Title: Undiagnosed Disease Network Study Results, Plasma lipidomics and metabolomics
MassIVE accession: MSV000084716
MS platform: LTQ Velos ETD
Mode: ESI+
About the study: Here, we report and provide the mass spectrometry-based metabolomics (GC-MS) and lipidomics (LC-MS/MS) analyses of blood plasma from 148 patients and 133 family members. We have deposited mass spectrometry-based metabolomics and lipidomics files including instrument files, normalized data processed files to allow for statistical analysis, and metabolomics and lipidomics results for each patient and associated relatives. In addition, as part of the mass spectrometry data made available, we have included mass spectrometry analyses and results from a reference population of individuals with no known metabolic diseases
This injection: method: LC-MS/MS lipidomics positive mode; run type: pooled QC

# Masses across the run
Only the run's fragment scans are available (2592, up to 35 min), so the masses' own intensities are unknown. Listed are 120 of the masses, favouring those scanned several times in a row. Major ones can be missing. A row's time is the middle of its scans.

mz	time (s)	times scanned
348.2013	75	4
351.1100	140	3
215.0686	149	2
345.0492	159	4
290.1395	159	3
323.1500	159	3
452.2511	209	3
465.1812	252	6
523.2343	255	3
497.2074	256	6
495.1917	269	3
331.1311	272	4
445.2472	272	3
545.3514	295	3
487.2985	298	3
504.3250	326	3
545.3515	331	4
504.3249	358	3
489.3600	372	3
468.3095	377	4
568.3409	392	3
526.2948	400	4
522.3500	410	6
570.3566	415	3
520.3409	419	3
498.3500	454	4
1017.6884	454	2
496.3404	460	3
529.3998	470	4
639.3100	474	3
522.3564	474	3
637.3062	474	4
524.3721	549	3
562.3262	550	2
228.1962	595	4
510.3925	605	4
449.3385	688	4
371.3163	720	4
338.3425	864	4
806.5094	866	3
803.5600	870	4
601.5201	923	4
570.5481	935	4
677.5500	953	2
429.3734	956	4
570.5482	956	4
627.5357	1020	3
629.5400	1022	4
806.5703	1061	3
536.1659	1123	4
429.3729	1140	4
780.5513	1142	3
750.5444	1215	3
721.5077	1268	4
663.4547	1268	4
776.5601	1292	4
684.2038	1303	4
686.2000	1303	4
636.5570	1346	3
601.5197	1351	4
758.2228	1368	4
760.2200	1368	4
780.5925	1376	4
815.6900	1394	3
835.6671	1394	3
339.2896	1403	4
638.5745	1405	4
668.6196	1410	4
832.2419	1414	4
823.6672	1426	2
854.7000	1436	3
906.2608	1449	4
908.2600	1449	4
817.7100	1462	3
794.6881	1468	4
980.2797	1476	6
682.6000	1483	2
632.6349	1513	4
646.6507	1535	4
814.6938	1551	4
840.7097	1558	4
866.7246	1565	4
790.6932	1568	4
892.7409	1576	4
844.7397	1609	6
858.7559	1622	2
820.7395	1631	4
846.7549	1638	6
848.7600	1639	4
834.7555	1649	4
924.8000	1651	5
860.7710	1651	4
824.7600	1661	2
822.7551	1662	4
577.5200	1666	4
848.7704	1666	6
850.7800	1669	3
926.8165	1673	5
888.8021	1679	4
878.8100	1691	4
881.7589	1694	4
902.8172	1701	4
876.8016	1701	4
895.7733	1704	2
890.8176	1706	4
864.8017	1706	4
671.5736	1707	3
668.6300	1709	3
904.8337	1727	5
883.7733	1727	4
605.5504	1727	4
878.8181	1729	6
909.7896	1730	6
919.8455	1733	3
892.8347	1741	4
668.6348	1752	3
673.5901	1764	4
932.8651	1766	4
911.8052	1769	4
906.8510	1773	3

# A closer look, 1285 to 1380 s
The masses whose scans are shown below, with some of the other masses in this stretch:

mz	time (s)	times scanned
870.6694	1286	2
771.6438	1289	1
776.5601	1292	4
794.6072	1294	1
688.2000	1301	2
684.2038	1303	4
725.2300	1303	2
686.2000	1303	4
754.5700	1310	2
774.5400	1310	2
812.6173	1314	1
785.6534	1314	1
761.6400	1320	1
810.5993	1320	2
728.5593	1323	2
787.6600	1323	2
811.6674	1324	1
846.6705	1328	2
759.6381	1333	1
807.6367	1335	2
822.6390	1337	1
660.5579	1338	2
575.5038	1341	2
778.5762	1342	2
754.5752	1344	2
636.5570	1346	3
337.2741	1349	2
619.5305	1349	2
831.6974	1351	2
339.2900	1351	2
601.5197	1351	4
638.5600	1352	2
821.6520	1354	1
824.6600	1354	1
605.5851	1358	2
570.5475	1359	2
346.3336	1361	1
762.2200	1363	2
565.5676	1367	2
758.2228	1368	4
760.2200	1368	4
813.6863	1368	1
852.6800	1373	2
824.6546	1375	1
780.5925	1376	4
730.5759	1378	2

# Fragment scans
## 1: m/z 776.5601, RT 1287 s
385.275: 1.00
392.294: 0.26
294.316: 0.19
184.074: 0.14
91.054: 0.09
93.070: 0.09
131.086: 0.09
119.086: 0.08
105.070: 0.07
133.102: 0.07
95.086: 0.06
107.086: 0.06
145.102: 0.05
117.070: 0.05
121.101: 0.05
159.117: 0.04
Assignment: The ion is C45H79NO7P+.
Fragment ions:
  392.294: C20H43NO4P+
  385.275: C25H37O3+
  294.316: C20H40N+
  184.074: C5H15NO4P+
  159.117: C12H15+
  145.102: C11H13+
  133.102: C10H13+
  131.086: C10H11+
  121.101: C9H13+
  119.086: C9H11+
  117.070: C9H9+
  107.086: C8H11+
  105.070: C8H9+
  95.086: C7H11+
  93.070: C7H9+
  91.054: C7H7+

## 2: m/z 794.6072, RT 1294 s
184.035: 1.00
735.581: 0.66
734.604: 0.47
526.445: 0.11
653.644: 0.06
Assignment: Ion formula probably C46H85NO7P+. A better scan would help confirm this.

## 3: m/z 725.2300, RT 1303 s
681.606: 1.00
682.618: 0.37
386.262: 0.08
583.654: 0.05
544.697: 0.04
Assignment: Ion formula probably C33H41O18+. A better scan would help confirm this. Much of the strong signal is not assigned to this ion.

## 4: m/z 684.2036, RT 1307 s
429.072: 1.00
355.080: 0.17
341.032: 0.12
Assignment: Likely siloxane background ion. A better scan would help confirm this.

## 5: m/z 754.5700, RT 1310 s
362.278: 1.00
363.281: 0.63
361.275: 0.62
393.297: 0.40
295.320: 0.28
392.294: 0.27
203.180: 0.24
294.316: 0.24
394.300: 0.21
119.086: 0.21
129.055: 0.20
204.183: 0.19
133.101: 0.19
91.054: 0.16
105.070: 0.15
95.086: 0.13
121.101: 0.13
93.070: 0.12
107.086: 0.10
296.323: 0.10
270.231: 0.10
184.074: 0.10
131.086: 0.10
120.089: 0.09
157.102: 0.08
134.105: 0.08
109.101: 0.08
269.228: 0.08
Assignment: Small ions: 157.102 C12H13+, 133.101 C10H13+, 131.086 C10H11+, 129.055 C6H9O3+, 121.101 C9H13+, 119.086 C9H11+, 109.101 C8H13+, 107.086 C8H11+, 105.070 C8H9+, 95.086 C7H11+, 93.070 C7H9+, 91.054 C7H7+.

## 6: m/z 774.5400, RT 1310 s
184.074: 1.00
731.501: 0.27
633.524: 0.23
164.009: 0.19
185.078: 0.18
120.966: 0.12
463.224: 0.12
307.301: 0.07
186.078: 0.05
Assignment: Ion formula probably C43H78NNaO7P+. A better scan would help confirm this.
Fragment ions:
  731.501: C41H73NaO7P+ (C2H5N lost)
  463.224: C23H37NaO6P+
  307.301: C21H39O+
  164.009: C2H8NNaO4P+

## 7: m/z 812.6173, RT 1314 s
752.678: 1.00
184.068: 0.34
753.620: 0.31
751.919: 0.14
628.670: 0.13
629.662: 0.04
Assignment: The ion is C46H87NO8P+. Much of the strong signal is not assigned to this ion.

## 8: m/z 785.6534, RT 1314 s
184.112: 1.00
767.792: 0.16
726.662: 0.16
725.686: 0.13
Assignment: Likely formula C45H89N2O6P ([M+H]+, ion C45H90N2O6P+).
Fragment ions:
  184.112: C13H14N+

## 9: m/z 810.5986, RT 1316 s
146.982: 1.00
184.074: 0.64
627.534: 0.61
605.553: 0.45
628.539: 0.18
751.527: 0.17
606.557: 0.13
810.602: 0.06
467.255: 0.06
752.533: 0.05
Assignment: The ion is C44H86NNaO8P+. A better scan would help confirm this.
Fragment ions:
  810.602: C44H86NNaO8P+ precursor
  751.527: C41H77NaO8P+ (C3H9N lost)
  605.553: C39H73O4+
  467.255: C23H41NaO6P+
  146.982: C2H5NaO4P+

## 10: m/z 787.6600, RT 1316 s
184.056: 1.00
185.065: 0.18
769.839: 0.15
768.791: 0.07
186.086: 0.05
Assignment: Ion formula probably C45H90N2O6P+. What was isolated is the M+2 isotope of that ion.

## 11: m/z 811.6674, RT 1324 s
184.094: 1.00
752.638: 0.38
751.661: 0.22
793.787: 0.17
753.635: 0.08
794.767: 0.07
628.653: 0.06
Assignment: Ion formula probably C47H92N2O6P+. A better scan would help confirm this.

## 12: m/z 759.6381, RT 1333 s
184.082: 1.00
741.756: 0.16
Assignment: Ion formula probably C43H88N2O6P+.

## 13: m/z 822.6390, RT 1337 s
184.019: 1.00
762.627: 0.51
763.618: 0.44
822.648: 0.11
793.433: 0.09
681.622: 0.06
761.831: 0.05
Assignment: Ion formula probably C48H89NO7P+. A better scan would help confirm this.

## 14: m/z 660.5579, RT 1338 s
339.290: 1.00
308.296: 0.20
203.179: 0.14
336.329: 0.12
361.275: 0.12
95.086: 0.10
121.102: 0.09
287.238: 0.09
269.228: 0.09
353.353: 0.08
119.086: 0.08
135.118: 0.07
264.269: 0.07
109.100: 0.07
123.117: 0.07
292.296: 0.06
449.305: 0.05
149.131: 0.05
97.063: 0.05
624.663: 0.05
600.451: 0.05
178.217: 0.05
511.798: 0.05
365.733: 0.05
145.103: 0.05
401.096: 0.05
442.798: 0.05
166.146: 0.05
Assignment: Likely formula C41H70O5 ([M+NH4]+, ion C41H74NO5+).
Fragment ions:
  361.275: C23H37O3+
  339.290: C21H39O3+
  308.296: C20H38NO+
  287.238: C20H31O+
  264.269: C18H34N+
  203.179: C15H23+
  135.118: C10H15+
  123.117: C9H15+
  121.102: C9H13+
  119.086: C9H11+
  95.086: C7H11+

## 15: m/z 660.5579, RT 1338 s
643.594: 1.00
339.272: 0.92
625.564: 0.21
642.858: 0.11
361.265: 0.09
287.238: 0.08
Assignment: The ion is C41H74NO5+. A better scan would help confirm this. Much of the strong signal is not assigned to this ion.

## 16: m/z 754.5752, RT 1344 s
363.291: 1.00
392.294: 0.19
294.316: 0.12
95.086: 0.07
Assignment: The ion is C43H81NO7P+.
Fragment ions:
  363.291: C23H39O3+
  294.316: C20H40N+
  95.086: C7H11+

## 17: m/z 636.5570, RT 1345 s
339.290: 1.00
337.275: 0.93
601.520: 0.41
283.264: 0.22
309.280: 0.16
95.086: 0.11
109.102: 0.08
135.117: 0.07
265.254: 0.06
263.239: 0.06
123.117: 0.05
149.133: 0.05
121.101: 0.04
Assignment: The fragments point to diacylglycerol: DG 18:1_18:2, C39H70O5, [M+NH4]+. Double-bond positions are not determined.
Fragment ions:
  601.520: C39H69O4+ (H2O + NH3 lost)
  339.290: C21H39O3+
  337.275: C21H37O3+
  309.280: C20H37O2+
  283.264: C18H35O2+
  265.254: C18H33O+
  149.133: C11H17+
  135.117: C10H15+
  123.117: C9H15+
  121.101: C9H13+
  109.102: C8H13+
  95.086: C7H11+

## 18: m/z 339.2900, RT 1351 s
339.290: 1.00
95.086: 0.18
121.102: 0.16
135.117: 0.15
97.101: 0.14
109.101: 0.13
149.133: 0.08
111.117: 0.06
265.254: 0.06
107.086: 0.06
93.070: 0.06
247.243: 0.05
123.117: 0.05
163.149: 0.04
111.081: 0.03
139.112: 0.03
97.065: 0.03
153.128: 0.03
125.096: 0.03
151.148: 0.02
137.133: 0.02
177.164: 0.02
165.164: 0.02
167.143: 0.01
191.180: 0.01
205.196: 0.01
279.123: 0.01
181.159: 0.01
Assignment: Likely formula C21H40O4 ([M+H-H2O]+, ion C21H39O3+). Likely class: Glycerolipids.
Fragment ions:
  339.290: C21H39O3+ precursor
  265.254: C18H33O+ (C3H6O2 lost)
  247.243: C18H31+ (C3H8O3 lost)
  205.196: C15H25+
  191.180: C14H23+
  181.159: C12H21O+
  177.164: C13H21+
  167.143: C11H19O+
  165.164: C12H21+
  163.149: C12H19+
  153.128: C10H17O+
  151.148: C11H19+
  149.133: C11H17+
  139.112: C9H15O+
  137.133: C10H17+
  135.117: C10H15+
  125.096: C8H13O+
  123.117: C9H15+
  121.102: C9H13+
  111.117: C8H15+
  111.081: C7H11O+
  109.101: C8H13+
  107.086: C8H11+
  97.101: C7H13+
  97.065: C6H9O+
  95.086: C7H11+
  93.070: C7H9+

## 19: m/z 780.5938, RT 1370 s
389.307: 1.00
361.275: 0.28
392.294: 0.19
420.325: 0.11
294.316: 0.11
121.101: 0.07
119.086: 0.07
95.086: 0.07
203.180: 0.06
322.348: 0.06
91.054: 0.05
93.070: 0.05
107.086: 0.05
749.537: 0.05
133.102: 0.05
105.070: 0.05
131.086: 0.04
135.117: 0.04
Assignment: The ion is C45H83NO7P+. Likely class: Glycerophospholipids.
Fragment ions:
  392.294: C20H43NO4P+
  389.307: C25H41O3+
  361.275: C23H37O3+
  322.348: C22H44N+
  294.316: C20H40N+
  203.180: C15H23+
  135.117: C10H15+
  133.102: C10H13+
  131.086: C10H11+
  121.101: C9H13+
  119.086: C9H11+
  107.086: C8H11+
  105.070: C8H9+
  95.086: C7H11+
  93.070: C7H9+
  91.054: C7H7+

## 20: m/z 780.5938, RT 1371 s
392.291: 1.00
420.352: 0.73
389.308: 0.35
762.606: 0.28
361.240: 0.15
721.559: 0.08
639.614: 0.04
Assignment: The ion is C45H83NO7P+.
Fragment ions:
  392.291: C24H40O4+•
  389.308: C28H39N+•

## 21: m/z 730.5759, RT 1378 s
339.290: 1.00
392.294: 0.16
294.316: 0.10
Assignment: The ion is C41H81NO7P+.
Fragment ions:
  339.290: C21H39O3+
  294.316: C20H40N+

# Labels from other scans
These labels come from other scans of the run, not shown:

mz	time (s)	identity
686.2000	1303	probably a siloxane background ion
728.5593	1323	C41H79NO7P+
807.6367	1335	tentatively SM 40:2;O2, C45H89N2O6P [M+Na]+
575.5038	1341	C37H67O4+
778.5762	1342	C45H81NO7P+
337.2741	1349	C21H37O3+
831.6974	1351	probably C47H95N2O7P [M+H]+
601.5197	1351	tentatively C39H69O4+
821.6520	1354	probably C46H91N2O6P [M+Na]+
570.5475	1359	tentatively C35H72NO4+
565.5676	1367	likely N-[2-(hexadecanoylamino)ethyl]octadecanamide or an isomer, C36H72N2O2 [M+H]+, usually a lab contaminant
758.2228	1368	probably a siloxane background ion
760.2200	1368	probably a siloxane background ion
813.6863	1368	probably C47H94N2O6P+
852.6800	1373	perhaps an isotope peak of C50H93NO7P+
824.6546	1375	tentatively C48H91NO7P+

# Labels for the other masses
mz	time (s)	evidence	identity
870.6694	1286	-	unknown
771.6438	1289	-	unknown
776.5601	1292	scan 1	C45H79NO7P+
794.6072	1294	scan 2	tentatively C46H85NO7P+
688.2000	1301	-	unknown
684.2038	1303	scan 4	probably a siloxane background ion
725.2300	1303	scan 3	tentatively C33H41O18+ (the spectrum may be mixed)
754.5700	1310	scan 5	unknown
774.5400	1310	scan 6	tentatively C43H78NNaO7P+
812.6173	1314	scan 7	probably C46H87NO8P+ (the spectrum may be mixed)
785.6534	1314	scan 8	probably C45H89N2O6P [M+H]+
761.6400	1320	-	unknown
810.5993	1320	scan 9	probably C44H86NNaO8P+
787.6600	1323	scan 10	perhaps an isotope peak of C45H90N2O6P+
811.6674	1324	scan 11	tentatively C47H92N2O6P+
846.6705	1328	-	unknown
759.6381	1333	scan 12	tentatively C43H88N2O6P+
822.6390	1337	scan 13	tentatively C48H89NO7P+
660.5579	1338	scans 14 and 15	probably C41H70O5 [M+NH4]+
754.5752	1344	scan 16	C43H81NO7P+
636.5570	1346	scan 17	DG 18:1_18:2, C39H70O5 [M+NH4]+
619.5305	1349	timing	probably [M+H]+ of the molecule that gives 636.5570 (DG 18:1_18:2)
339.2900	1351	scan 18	probably C21H40O4 [M+H-H2O]+
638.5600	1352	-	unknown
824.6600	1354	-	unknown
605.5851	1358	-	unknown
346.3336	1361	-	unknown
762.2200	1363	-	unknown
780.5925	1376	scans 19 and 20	C45H83NO7P+
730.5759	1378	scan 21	C41H81NO7P+

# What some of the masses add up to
- At 1346 s, 2 masses probably come from one molecule, DG 18:1_18:2 (C39H70O5): 636.5570 [M+NH4]+ and 619.5305 [M+H]+.